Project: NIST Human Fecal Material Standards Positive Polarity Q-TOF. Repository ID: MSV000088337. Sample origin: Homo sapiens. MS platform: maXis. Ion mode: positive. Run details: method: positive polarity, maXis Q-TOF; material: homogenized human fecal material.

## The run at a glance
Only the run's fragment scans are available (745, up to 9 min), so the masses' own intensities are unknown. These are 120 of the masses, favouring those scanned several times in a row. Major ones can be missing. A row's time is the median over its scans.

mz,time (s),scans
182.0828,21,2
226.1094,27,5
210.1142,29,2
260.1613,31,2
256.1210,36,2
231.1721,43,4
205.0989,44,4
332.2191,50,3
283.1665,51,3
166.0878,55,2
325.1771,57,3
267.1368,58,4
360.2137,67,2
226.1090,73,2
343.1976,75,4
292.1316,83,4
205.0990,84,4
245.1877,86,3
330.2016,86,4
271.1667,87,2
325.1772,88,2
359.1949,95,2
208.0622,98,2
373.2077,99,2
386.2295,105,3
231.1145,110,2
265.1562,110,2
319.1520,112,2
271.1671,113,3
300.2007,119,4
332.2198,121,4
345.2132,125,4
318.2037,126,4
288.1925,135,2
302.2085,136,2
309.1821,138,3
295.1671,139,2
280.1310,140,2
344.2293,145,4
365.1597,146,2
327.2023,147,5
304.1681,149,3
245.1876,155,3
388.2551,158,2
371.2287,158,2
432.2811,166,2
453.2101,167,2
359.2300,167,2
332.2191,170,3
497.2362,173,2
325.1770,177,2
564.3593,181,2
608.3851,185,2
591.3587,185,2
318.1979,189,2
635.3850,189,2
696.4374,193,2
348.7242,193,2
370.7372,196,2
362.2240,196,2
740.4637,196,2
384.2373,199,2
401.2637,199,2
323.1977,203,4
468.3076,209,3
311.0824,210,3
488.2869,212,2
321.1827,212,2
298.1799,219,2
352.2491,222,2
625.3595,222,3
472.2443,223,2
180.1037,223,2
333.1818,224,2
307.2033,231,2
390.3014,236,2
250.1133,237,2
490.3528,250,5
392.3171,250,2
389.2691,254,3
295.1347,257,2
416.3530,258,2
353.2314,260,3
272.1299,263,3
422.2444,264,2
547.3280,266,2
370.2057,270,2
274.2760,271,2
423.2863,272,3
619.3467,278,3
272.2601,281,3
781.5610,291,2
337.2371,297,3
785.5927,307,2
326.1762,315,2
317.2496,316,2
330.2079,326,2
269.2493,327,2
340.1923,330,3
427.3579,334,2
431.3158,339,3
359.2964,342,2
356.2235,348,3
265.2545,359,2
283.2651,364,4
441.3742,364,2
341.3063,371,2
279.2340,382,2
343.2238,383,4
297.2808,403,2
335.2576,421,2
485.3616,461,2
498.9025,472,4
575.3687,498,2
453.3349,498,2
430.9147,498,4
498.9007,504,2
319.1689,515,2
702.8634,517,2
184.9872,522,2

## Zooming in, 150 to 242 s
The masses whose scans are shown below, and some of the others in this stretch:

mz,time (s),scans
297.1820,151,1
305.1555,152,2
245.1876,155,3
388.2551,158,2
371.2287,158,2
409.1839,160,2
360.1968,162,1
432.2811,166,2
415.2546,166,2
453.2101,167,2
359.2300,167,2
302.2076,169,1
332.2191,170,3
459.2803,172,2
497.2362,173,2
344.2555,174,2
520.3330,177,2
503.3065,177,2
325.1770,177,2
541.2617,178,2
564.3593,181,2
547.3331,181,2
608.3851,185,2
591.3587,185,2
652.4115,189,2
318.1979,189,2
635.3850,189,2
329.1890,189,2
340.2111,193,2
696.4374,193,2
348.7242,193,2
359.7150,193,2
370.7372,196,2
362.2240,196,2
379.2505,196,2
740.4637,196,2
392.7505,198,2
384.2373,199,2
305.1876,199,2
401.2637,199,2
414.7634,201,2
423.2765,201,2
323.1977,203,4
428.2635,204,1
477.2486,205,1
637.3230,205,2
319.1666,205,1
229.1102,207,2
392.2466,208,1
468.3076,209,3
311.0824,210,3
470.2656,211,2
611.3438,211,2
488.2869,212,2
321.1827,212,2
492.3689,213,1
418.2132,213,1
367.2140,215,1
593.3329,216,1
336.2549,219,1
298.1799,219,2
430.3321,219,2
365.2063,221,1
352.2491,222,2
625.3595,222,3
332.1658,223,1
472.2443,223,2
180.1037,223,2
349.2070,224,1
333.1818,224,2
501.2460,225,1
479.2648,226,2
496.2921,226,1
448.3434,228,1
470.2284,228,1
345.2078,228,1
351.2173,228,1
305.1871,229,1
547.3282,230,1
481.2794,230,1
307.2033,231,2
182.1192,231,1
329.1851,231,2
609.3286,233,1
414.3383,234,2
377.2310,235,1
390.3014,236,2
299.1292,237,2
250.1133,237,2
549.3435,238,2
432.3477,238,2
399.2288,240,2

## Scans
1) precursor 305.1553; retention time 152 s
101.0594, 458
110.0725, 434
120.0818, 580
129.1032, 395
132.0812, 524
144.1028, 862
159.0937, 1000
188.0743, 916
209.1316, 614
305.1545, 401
Unknown.

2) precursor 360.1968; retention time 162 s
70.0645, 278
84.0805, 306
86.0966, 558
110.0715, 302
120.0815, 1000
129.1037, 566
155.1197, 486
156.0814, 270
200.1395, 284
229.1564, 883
C16H30N3O4S+; most likely C16H29N3O4S as [M+H]+. No structure assigned. This scan alone may not settle the call.
Peak assignments: 229.1564 C11H21N2O3+ loss of C5H9NOS; 200.1395 C9H18N3O2+ loss of C7H12O2S; 156.0814 C11H10N+; 155.1197 C8H15N2O+; 129.1037 C6H13N2O+; 120.0815 C8H10N+; 110.0715 C5H8N3+; 86.0966 C5H12N+; 84.0805 C5H10N+; 70.0645 C4H8N+
Possible structures for C16H29N3O4S [M+H]+ (probability): Met-Pro-Ile, CCC(C)C(NC(=O)C1CCCN1C(=O)C(N)CCSC)C(=O)O 9%; Met-Pro-Leu, CSCCC(N)C(=O)N1CCCC1C(=O)NC(CC(C)C)C(=O)O 4%; something else 87%

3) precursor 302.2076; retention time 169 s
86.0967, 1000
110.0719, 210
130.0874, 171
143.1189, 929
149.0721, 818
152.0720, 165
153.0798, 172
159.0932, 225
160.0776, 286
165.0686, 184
Best ion formula, uncertain: C14H28N3O4+. This scan alone may not settle the call.
Peak assignments: 165.0686 C8H9N2O2+; 160.0776 C10H10NO+; 159.0932 C10H11N2+; 152.0720 C8H10NO2+; 149.0721 C8H9N2O+; 143.1189 C7H15N2O+ loss of C7H13NO3; 130.0874 C6H12NO2+ loss of C8H16N2O2; 110.0719 C5H8N3+ loss of C9H20O4; 86.0967 C5H12N+
Possible structures for C14H27N3O4 [M+H]+ (probability): Gly-Ile-Ile, CCC(C)C(NC(=O)C(NC(=O)CN)C(C)CC)C(=O)O 11%; Gly-Leu-Ile, CCC(C)C(NC(=O)C(CC(C)C)NC(=O)CN)C(=O)O 3%; Gly-Ile-Leu, CCC(C)C(NC(=O)CN)C(=O)NC(CC(C)C)C(=O)O 3%; something else 83%

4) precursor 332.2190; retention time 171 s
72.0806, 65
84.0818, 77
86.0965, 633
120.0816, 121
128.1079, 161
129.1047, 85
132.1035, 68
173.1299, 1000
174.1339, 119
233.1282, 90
C15H30N3O5+; most likely C15H29N3O5 as [M+H]+. No structure assigned. This scan alone may not settle the call.
Peak assignments: 233.1282 C13H17N2O2+; 173.1299 C8H17N2O2+ loss of C7H13NO3; 132.1035 C6H14NO2+; 129.1047 C6H13N2O+; 128.1079 C7H14NO+; 120.0816 C8H10N+; 86.0965 C5H12N+; 84.0818 C5H10N+; 72.0806 C4H10N+
Possible structures for C15H29N3O5 [M+H]+ (probability): Ser-Ile-Ile, CCC(C)C(NC(=O)C(NC(=O)C(N)CO)C(C)CC)C(=O)O 5%; Ser-Ile-Leu, CCC(C)C(NC(=O)C(N)CO)C(=O)NC(CC(C)C)C(=O)O 3%; Ser-Leu-Leu, CC(C)CC(NC(=O)C(CC(C)C)NC(=O)C(N)CO)C(=O)O 3%; something else 89%

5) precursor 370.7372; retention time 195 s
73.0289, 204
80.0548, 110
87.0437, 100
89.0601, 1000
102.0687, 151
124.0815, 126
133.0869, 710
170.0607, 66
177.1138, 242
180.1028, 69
By mass alone: 89.0601 C4H9O2+, 87.0437 C4H7O2+, 73.0289 C3H5O2+. Commonly read as 89.0601 (polyethylene glycol unit), though other structures fit.

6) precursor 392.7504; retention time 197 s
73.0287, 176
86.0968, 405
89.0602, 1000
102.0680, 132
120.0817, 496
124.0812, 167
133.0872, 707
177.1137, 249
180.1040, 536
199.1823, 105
By mass alone: 89.0602 C4H9O2+, 86.0968 C5H12N+, 73.0287 C3H5O2+. Commonly read as 89.0602 (polyethylene glycol unit), 86.0968 (leucine or isoleucine immonium), though other structures fit.

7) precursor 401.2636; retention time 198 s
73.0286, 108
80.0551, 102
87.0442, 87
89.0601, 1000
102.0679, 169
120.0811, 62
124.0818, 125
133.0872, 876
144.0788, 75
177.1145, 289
By mass alone: 89.0601 C4H9O2+, 87.0442 C4H7O2+, 73.0286 C3H5O2+. Commonly read as 89.0601 (polyethylene glycol unit), though other structures fit.

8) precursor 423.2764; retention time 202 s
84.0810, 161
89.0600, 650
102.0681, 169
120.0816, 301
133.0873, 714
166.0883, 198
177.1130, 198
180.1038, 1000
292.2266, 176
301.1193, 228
By mass alone: 89.0600 C4H9O2+, 84.0810 C5H10N+. Commonly read as 89.0600 (polyethylene glycol unit), 84.0810 (lysine or pipecolate immonium), though other structures fit.

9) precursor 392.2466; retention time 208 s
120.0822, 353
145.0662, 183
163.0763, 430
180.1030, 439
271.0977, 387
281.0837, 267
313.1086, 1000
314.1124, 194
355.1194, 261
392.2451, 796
Not annotated.

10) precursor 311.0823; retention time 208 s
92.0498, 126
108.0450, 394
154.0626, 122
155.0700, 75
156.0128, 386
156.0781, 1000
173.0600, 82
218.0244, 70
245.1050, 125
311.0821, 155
Likely Sulfadimethoxine, COc1cc(NS(=O)(=O)c2ccc(N)cc2)nc(OC)n1 (C12H14N4O4S, [M+H]+). Likely class: Benzene and substituted derivatives.
Peak assignments: 311.0821 C12H15N4O4S+ (precursor); 245.1050 C12H13N4O2+ loss of H2O2S; 218.0244 C6H8N3O4S+ loss of C6H7N; 156.0781 C6H10N3O2+ loss of C6H5NO2S; 156.0128 C6H6NO2S+ loss of C6H9N3O2; 154.0626 C6H8N3O2+ loss of C6H7NO2S; 108.0450 C6H6NO+; 92.0498 C6H6N+
Possible structures for C12H14N4O4S [M+H]+ (probability): Sulfadimethoxine, COc1cc(NS(=O)(=O)c2ccc(N)cc2)nc(OC)n1 79%; sulphamoprine, COc1cc(OC)nc(NS(=O)(=O)c2ccc(N)cc2)n1 9%; Sulfadoxine, COc1ncnc(NS(=O)(=O)c2ccc(N)cc2)c1OC 5%; something else 7%

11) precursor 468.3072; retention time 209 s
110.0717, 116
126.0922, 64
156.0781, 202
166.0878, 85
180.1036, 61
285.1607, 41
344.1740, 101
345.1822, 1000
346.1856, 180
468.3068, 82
Best ion formula, uncertain: C24H42N3O6+. This scan alone may not settle the call. Some main peaks are unassigned, so the spectrum may be mixed.

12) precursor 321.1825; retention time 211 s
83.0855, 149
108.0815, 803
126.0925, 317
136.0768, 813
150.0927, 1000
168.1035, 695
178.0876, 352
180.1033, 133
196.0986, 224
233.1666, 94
C17H25N2O4+; most likely C17H24N2O4 as [M+H]+. No structure assigned.
Peak assignments: 233.1666 C14H21N2O+ loss of C3H4O3; 196.0986 C10H14NO3+ loss of C7H11NO; 180.1033 C10H14NO2+ loss of C7H11NO2; 178.0876 C10H12NO2+ loss of C7H13NO2; 168.1035 C9H14NO2+ loss of C8H11NO2; 150.0927 C9H12NO+ loss of C8H13NO3; 136.0768 C8H10NO+ loss of C9H15NO3; 126.0925 C7H12NO+ loss of C10H13NO3; 108.0815 C7H10N+; 83.0855 C6H11+

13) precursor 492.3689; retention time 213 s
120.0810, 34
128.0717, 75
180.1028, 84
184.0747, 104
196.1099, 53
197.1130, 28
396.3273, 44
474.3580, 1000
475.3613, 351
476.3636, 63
C29H50NO5+; most likely C29H49NO5 as [M+H]+. No structure assigned.
Peak assignments: 474.3580 C29H48NO4+ loss of H2O; 396.3273 C27H42NO+; 180.1028 C10H14NO2+; 128.0717 C6H10NO2+

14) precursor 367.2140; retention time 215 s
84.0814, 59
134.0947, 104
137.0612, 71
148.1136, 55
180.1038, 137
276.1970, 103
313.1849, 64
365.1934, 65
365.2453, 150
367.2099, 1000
Neutral losses: 3 H2O to 313.1849. By mass alone: 148.1136 C10H14N+, 84.0814 C5H10N+. Commonly read as 84.0814 (lysine or pipecolate immonium), though other structures fit.

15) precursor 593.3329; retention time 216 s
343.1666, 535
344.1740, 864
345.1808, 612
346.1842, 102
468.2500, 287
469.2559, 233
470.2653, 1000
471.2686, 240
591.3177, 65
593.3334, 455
C33H45N4O6+; most likely C33H44N4O6 as [M+H]+. No structure assigned. Likely class: Tetrapyrroles and derivatives. This scan alone may not settle the call.
Peak assignments: 593.3334 C33H45N4O6+ (precursor); 470.2653 C26H36N3O5+ loss of C7H9NO; 469.2559 C30H33N2O3+; 468.2500 C26H34N3O5+ loss of C7H11NO
Possible structures for C33H44N4O6 [M+H]+ (probability): CCC1=C(C)C(=O)NC1CC1=NC(=Cc2[nH]c(CC3NC(=O)C(CC)C3C)c(C)c2CCC(=O)O)C(CCC(=O)O)=C1C (in silico) 10%; CCC=C(C)C(Cc1[nH]c(C=C2N=C(CC3NC(=O)C(C)=C3CC)C(C)=C2CCC(=O)O)c(CCC(=O)O)c1C)NC=O 3%; something else 87%

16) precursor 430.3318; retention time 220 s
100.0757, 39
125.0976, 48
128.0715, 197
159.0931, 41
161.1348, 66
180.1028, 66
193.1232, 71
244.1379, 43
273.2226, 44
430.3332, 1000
Best ion formula, uncertain: C27H44NO3+.
Peak assignments: 430.3332 C27H44NO3+ (precursor); 273.2226 C19H29O+ loss of C8H15NO2; 193.1232 C12H17O2+; 180.1028 C10H14NO2+; 161.1348 C12H17+; 128.0715 C6H10NO2+; 125.0976 C8H13O+; 100.0757 C5H10NO+

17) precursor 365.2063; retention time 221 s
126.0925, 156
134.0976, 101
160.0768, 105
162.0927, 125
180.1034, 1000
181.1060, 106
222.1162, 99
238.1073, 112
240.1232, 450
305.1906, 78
Unknown.

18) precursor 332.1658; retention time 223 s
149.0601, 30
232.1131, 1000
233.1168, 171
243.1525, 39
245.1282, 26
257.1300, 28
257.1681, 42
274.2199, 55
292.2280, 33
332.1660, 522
Candidate ion formulas, none certain: C15H27NO5P+, score 0.13; C14H26N3O4S+, score 0.10.

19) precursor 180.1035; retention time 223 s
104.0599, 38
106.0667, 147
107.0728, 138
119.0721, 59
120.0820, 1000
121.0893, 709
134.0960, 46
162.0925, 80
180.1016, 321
The ion is C10H14NO2+. Likely class: Pyridines and derivatives. This scan alone may not settle the call.
Peak assignments: 180.1016 C10H14NO2+ (precursor); 162.0925 C10H12NO+ loss of H2O; 134.0960 C9H12N+ loss of CH2O2; 120.0820 C8H10N+ loss of C2H4O2; 106.0667 C7H8N+ loss of C3H6O2

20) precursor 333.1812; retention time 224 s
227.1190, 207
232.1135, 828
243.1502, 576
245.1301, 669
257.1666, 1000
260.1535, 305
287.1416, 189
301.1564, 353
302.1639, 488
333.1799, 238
C18H25N2O4+; most likely C18H24N2O4 as [M+H]+. No structure assigned. This scan alone may not settle the call.
Peak assignments: 333.1799 C18H25N2O4+ (precursor); 301.1564 C17H21N2O3+ loss of CH4O; 287.1416 C16H19N2O3+ loss of C2H6O; 257.1666 C16H21N2O+ loss of C2H4O3; 245.1301 C14H17N2O2+ loss of C4H8O2; 243.1502 C15H19N2O+ loss of C3H6O3; 232.1135 C17H14N+; 227.1190 C14H15N2O+ loss of C4H10O3

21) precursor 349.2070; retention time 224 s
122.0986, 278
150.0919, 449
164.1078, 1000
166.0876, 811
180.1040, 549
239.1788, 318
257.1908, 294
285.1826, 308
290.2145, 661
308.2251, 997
By mass alone: 122.0986 C8H12N+.

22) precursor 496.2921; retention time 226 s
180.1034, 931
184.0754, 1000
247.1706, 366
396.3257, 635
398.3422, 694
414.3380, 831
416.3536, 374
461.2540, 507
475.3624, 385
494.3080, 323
Neutral losses: H2O + NH3 to 461.2540.

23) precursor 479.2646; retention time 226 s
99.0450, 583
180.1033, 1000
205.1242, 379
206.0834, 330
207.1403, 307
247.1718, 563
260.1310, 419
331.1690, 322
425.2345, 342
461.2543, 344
C26H39O8+; most likely C26H38O8 as [M+H]+. No structure assigned.
Peak assignments: 461.2543 C26H37O7+ loss of H2O; 425.2345 C26H33O5+ loss of 3 H2O; 331.1690 C23H23O2+; 247.1718 C16H23O2+; 207.1403 C13H19O2+; 205.1242 C13H17O2+; 99.0450 C5H7O2+
Possible structures for C26H38O8 [M+H]+ (probability): C=C1CC2C(C)(CCC(=O)O)C(C(C)(C)O)CCC2(C)C2C(=O)OC(C)(C(=O)OC)C(=O)C12C 17%; C=C1CC2C(C)(CCC(=O)O)C(C(C)(C)O)CCC2(C)C2(C(=O)OC)C(=O)C(C)(O)C(=O)C12C 4%; something else 79%

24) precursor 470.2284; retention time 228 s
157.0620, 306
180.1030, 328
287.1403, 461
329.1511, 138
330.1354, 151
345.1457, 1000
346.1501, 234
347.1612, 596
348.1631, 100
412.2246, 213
Best ion formula, uncertain: C25H32N3O6+.
Peak assignments: 412.2246 C23H30N3O4+ loss of C2H2O2; 347.1612 C18H23N2O5+ loss of C7H9NO; 345.1457 C18H21N2O5+ loss of C7H11NO; 330.1354 C18H20NO5+ loss of C7H12N2O; 329.1511 C18H21N2O4+ loss of C7H11NO2; 287.1403 C16H19N2O3+ loss of C9H13NO3; 180.1030 C10H14NO2+; 157.0620 C6H9N2O3+

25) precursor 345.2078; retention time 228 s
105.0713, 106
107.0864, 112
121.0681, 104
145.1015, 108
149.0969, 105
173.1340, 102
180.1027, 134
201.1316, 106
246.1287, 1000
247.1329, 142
Best ion formula, uncertain: C21H29O4+.
Peak assignments: 173.1340 C13H17+ loss of C8H12O4; 149.0969 C10H13O+ loss of C11H16O3; 145.1015 C11H13+; 107.0864 C8H11+; 105.0713 C8H9+
Possible structures (probability): Formebolone, CC12C=C(C=O)C(=O)C=C1CCC1C2C(O)CC2(C)C1CCC2(C)O as [M+H]+ 22%; Hydrocortisone, CC12CCC(=O)C=C1CCC1C2C(O)CC2(C)C1CCC2(O)C(=O)CO as [M+H-H2O]+ 9%; 21-hydroxypregn-4-ene-3,11,20-trione, CC12CCC(=O)C=C1CCC1C2C(=O)CC2(C)C(C(=O)CO)CCC12 as [M+H]+ 6%; something else 63%

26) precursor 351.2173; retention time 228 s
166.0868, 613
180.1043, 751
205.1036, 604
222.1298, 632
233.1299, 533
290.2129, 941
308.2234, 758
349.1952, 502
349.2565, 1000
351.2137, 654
No annotation.

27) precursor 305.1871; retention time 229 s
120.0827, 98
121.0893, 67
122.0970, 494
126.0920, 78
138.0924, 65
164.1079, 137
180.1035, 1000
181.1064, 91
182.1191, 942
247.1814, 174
Candidate ion formulas, none certain: C17H25N2O3+, score 0.37.

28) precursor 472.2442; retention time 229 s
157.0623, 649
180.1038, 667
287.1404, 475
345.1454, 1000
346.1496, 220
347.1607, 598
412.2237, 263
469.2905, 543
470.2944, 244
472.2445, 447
Neutral losses: C2H4O2 to 412.2237.

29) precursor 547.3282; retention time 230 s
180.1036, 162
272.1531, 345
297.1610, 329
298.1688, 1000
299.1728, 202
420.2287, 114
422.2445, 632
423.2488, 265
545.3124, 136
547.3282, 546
Best ion formula, uncertain: C32H43N4O4+. This scan alone may not settle the call.
Peak assignments: 547.3282 C32H43N4O4+ (precursor); 422.2445 C25H32N3O3+ loss of C7H11NO; 420.2287 C25H30N3O3+ loss of C7H13NO; 180.1036 C10H14NO2+

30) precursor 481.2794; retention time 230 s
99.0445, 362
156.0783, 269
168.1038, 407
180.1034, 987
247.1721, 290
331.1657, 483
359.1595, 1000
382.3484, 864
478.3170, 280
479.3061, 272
Unassigned.

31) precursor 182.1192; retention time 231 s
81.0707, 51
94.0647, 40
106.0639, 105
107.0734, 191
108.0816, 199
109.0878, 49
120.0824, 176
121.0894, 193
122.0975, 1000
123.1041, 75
C10H16NO2+; most likely C10H15NO2 as [M+H]+. No structure assigned.
Peak assignments: 122.0975 C8H12N+ loss of C2H4O2; 120.0824 C8H10N+ loss of C2H6O2; 108.0816 C7H10N+ loss of C3H6O2; 94.0647 C6H8N+ loss of C4H8O2; 81.0707 C6H9+ loss of C4H7NO2

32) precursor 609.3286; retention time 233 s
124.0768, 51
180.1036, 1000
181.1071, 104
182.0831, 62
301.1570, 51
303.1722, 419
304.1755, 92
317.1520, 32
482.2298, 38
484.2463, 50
C33H45N4O7+; most likely C33H44N4O7 as [M+H]+. No structure assigned. Likely class: Tetrapyrroles and derivatives.
Peak assignments: 303.1722 C17H23N2O3+; 301.1570 C17H21N2O3+; 182.0831 C9H12NO3+; 180.1036 C10H14NO2+; 124.0768 C7H10NO+

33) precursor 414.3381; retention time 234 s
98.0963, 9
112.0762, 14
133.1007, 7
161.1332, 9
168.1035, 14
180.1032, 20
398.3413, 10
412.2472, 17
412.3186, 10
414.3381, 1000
C27H44NO2+; most likely C27H43NO2 as [M+H]+. No structure assigned.
Peak assignments: 414.3381 C27H44NO2+ (precursor); 180.1032 C10H14NO2+; 168.1035 C9H14NO2+; 161.1332 C12H17+; 133.1007 C10H13+; 112.0762 C6H10NO+; 98.0963 C6H12N+
Possible structures for C27H43NO2 [M+H]+ (probability): Ebeiedinone, CC1CCC2C(C)C3CCC4C(CC5C4CC(=O)C4CC(O)CCC45C)C3CN2C1 18%; CC1CCC2C(C)C3C(CC4C5CC=C6CC(O)CCC6(C)C5CCC43C)ON2C1 7%; Rubijervine, CC1CCC2C(C)C3C(CC4C5CC=C6CC(O)CCC6(C)C5CC(O)C43C)N2C1 6%; Isorubijervine, CC1CCC2C(C)C3C(CC4C5CC=C6CC(O)CCC6(C)C5CCC43CO)N2C1 4%; Petiline, CC1CCC(C(C)C2CCC3C4CC(=O)C5CC(O)CCC5(C)C4CCC23C)=NC1 3%; something else 62%

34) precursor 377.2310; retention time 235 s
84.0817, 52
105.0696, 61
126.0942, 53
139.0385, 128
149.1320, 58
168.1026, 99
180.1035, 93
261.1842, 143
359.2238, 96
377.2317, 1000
Neutral losses: H2O to 359.2238. By mass alone: 84.0817 C5H10N+. Commonly read as 84.0817 (lysine or pipecolate immonium), though other structures fit.

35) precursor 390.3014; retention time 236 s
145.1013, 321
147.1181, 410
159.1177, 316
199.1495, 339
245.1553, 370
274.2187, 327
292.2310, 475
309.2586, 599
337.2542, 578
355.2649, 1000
Best ion formula, uncertain: C24H40NO3+. May be an in-source fragment.
Peak assignments: 355.2649 C24H35O2+ loss of H2O + NH3; 337.2542 C24H33O+ loss of 2 H2O + NH3; 309.2586 C23H33+; 292.2310 C18H30NO2+ loss of C6H10O; 274.2187 C18H28NO+ loss of C6H12O2; 245.1553 C16H21O2+ loss of C8H19NO; 199.1495 C15H19+ loss of C9H21NO3; 159.1177 C12H15+; 147.1181 C11H15+; 145.1013 C11H13+

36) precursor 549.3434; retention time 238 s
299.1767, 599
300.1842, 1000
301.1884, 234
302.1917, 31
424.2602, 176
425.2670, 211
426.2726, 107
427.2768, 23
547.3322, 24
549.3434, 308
Best ion formula, uncertain: C32H43N4O4+. What was isolated is the M+2 isotope of that ion.

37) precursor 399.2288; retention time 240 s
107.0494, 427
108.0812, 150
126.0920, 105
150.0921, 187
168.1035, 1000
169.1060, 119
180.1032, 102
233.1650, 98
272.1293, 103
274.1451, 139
C23H31N2O4+; most likely C23H30N2O4 as [M+H]+. No structure assigned.
Peak assignments: 274.1451 C16H20NO3+ loss of C7H11NO; 272.1293 C16H18NO3+ loss of C7H13NO; 233.1650 C14H21N2O+ loss of C9H10O3; 180.1032 C10H14NO2+; 168.1035 C9H14NO2+; 150.0921 C9H12NO+; 126.0920 C7H12NO+; 108.0812 C7H10N+; 107.0494 C7H7O+

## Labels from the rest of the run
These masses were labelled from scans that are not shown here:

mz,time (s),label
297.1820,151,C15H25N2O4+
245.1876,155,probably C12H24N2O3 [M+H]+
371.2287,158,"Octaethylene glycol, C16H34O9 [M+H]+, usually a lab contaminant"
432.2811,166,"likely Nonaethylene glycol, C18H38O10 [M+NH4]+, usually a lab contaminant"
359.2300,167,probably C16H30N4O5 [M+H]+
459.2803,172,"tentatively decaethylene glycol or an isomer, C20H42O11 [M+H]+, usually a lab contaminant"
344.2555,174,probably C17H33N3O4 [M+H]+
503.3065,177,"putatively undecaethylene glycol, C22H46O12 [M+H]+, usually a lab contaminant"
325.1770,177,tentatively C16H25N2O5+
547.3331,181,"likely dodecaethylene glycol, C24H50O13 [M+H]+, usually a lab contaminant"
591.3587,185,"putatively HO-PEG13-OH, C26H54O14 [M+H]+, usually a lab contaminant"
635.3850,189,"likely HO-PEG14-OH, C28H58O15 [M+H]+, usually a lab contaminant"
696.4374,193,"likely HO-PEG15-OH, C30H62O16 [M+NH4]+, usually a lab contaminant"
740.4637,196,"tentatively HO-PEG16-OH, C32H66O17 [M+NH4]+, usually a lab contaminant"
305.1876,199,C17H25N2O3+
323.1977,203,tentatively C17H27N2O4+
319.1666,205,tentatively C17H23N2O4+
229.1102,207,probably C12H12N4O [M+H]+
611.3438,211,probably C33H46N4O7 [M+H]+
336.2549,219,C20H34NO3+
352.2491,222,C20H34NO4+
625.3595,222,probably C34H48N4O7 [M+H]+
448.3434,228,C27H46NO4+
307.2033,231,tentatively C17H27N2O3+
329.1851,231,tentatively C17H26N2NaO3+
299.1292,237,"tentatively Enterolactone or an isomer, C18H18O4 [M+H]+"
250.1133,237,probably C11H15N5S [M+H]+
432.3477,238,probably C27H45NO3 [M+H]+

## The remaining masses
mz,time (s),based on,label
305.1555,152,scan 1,not assigned
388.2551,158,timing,"probably [M+NH4]+ of the molecule that gives 371.2287 (Octaethylene glycol), usually a lab contaminant"
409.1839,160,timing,"probably [M+K]+ of the molecule that gives 371.2287 (Octaethylene glycol), usually a lab contaminant"
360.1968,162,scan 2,probably C16H29N3O4S [M+H]+
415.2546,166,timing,"probably [M+H]+ of the molecule that gives 432.2811 (likely Nonaethylene glycol), usually a lab contaminant"
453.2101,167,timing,"probably [M+K]+ of the molecule that gives 432.2811 (likely Nonaethylene glycol), usually a lab contaminant"
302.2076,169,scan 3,tentatively C14H28N3O4+
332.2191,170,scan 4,probably C15H29N3O5 [M+H]+
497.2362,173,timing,"probably [M+K]+ of the molecule that gives 459.2803 (tentatively decaethylene glycol or an isomer), usually a lab contaminant"
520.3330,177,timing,"probably [M+NH4]+ of the molecule that gives 503.3065 (putatively undecaethylene glycol), usually a lab contaminant"
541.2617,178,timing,"probably [M+K]+ of the molecule that gives 503.3065 (putatively undecaethylene glycol), usually a lab contaminant"
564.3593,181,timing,"probably [M+NH4]+ of the molecule that gives 547.3331 (likely dodecaethylene glycol), usually a lab contaminant"
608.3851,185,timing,"probably [M+NH4]+ of the molecule that gives 591.3587 (putatively HO-PEG13-OH), usually a lab contaminant"
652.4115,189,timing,"probably [M+NH4]+ of the molecule that gives 635.3850 (likely HO-PEG14-OH), usually a lab contaminant"
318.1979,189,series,"probably an ethoxylated polymer, in a series 44.026 Da apart in neutral mass"
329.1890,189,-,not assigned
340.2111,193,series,"probably an ethoxylated polymer, in a series 44.026 Da apart in neutral mass"
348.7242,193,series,"probably an ethoxylated polymer, in a series 44.026 Da apart in neutral mass"
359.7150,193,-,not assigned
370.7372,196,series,"probably an ethoxylated polymer, in a series 44.026 Da apart in neutral mass"
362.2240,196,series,"probably an ethoxylated polymer, in a series 44.026 Da apart in neutral mass"
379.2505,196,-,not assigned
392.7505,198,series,"probably an ethoxylated polymer, in a series 44.026 Da apart in neutral mass"
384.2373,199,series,"probably an ethoxylated polymer, in a series 44.026 Da apart in neutral mass"
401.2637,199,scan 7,not assigned
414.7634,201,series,"probably an ethoxylated polymer, in a series 44.026 Da apart in neutral mass"
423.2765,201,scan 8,not assigned
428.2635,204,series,"probably an ethoxylated polymer, in a series 44.026 Da apart in neutral mass"
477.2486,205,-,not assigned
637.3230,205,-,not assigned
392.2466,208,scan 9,not assigned
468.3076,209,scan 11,tentatively C24H42N3O6+ (the spectrum may be mixed)
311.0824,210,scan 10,"likely Sulfadimethoxine, C12H14N4O4S [M+H]+, often an added standard"
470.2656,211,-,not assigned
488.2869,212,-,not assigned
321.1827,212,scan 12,probably C17H24N2O4 [M+H]+
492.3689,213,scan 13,probably C29H49NO5 [M+H]+
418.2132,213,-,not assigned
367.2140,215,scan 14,not assigned
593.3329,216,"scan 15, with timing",probably [M+H-H2O]+ of the molecule that gives 611.3438 (C33H46N4O7)
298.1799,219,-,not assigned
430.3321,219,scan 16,tentatively C27H44NO3+
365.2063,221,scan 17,not assigned
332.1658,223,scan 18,not assigned
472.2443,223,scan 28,not assigned
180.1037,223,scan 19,probably C10H14NO2+
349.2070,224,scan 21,not assigned
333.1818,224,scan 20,probably C18H24N2O4 [M+H]+
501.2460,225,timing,probably [M+Na]+ of the molecule that gives 479.2648 (C26H38O8)
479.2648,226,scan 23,probably C26H38O8 [M+H]+
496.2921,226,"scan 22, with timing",probably [M+NH4]+ of the molecule that gives 479.2648 (C26H38O8)
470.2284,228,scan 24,tentatively C25H32N3O6+
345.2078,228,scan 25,tentatively C21H29O4+
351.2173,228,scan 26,not assigned
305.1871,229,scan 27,not assigned
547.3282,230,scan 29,tentatively C32H43N4O4+
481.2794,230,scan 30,not assigned
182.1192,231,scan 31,probably C10H15NO2 [M+H]+
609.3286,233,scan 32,probably C33H44N4O7 [M+H]+
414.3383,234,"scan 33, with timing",probably [M+H-H2O]+ of the molecule that gives 432.3477 (C27H45NO3)
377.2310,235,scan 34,not assigned
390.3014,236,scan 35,tentatively C24H40NO3+
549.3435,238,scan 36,perhaps an isotope peak of C32H43N4O4+
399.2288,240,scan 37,probably C23H30N2O4 [M+H]+

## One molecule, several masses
- At 158 s, 3 masses probably come from one molecule, Octaethylene glycol (C16H34O9), usually a lab contaminant: 371.2287 [M+H]+, 388.2551 [M+NH4]+ and 409.1839 [M+K]+.
- At 166 s, 3 masses probably come from one molecule, likely Nonaethylene glycol (C18H38O10), usually a lab contaminant: 432.2811 [M+NH4]+, 415.2546 [M+H]+ and 453.2101 [M+K]+.
- At 172 s, 2 masses probably come from one molecule, tentatively decaethylene glycol or an isomer (C20H42O11), usually a lab contaminant: 459.2803 [M+H]+ and 497.2362 [M+K]+.
- At 177 s, 3 masses probably come from one molecule, putatively undecaethylene glycol (C22H46O12), usually a lab contaminant: 503.3065 [M+H]+, 520.3330 [M+NH4]+ and 541.2617 [M+K]+.
- At 181 s, 2 masses probably come from one molecule, likely dodecaethylene glycol (C24H50O13), usually a lab contaminant: 547.3331 [M+H]+ and 564.3593 [M+NH4]+.
- At 185 s, 2 masses probably come from one molecule, putatively HO-PEG13-OH (C26H54O14), usually a lab contaminant: 591.3587 [M+H]+ and 608.3851 [M+NH4]+.
- At 189 s, 2 masses probably come from one molecule, likely HO-PEG14-OH (C28H58O15), usually a lab contaminant: 635.3850 [M+H]+ and 652.4115 [M+NH4]+.
- At 211 s, 2 masses probably come from one molecule, C33H46N4O7: 611.3438 [M+H]+ and 593.3329 [M+H-H2O]+.
- At 226 s, 3 masses probably come from one molecule, C26H38O8: 479.2648 [M+H]+, 501.2460 [M+Na]+ and 496.2921 [M+NH4]+.
- At 238 s, 2 masses probably come from one molecule, C27H45NO3: 432.3477 [M+H]+ and 414.3383 [M+H-H2O]+.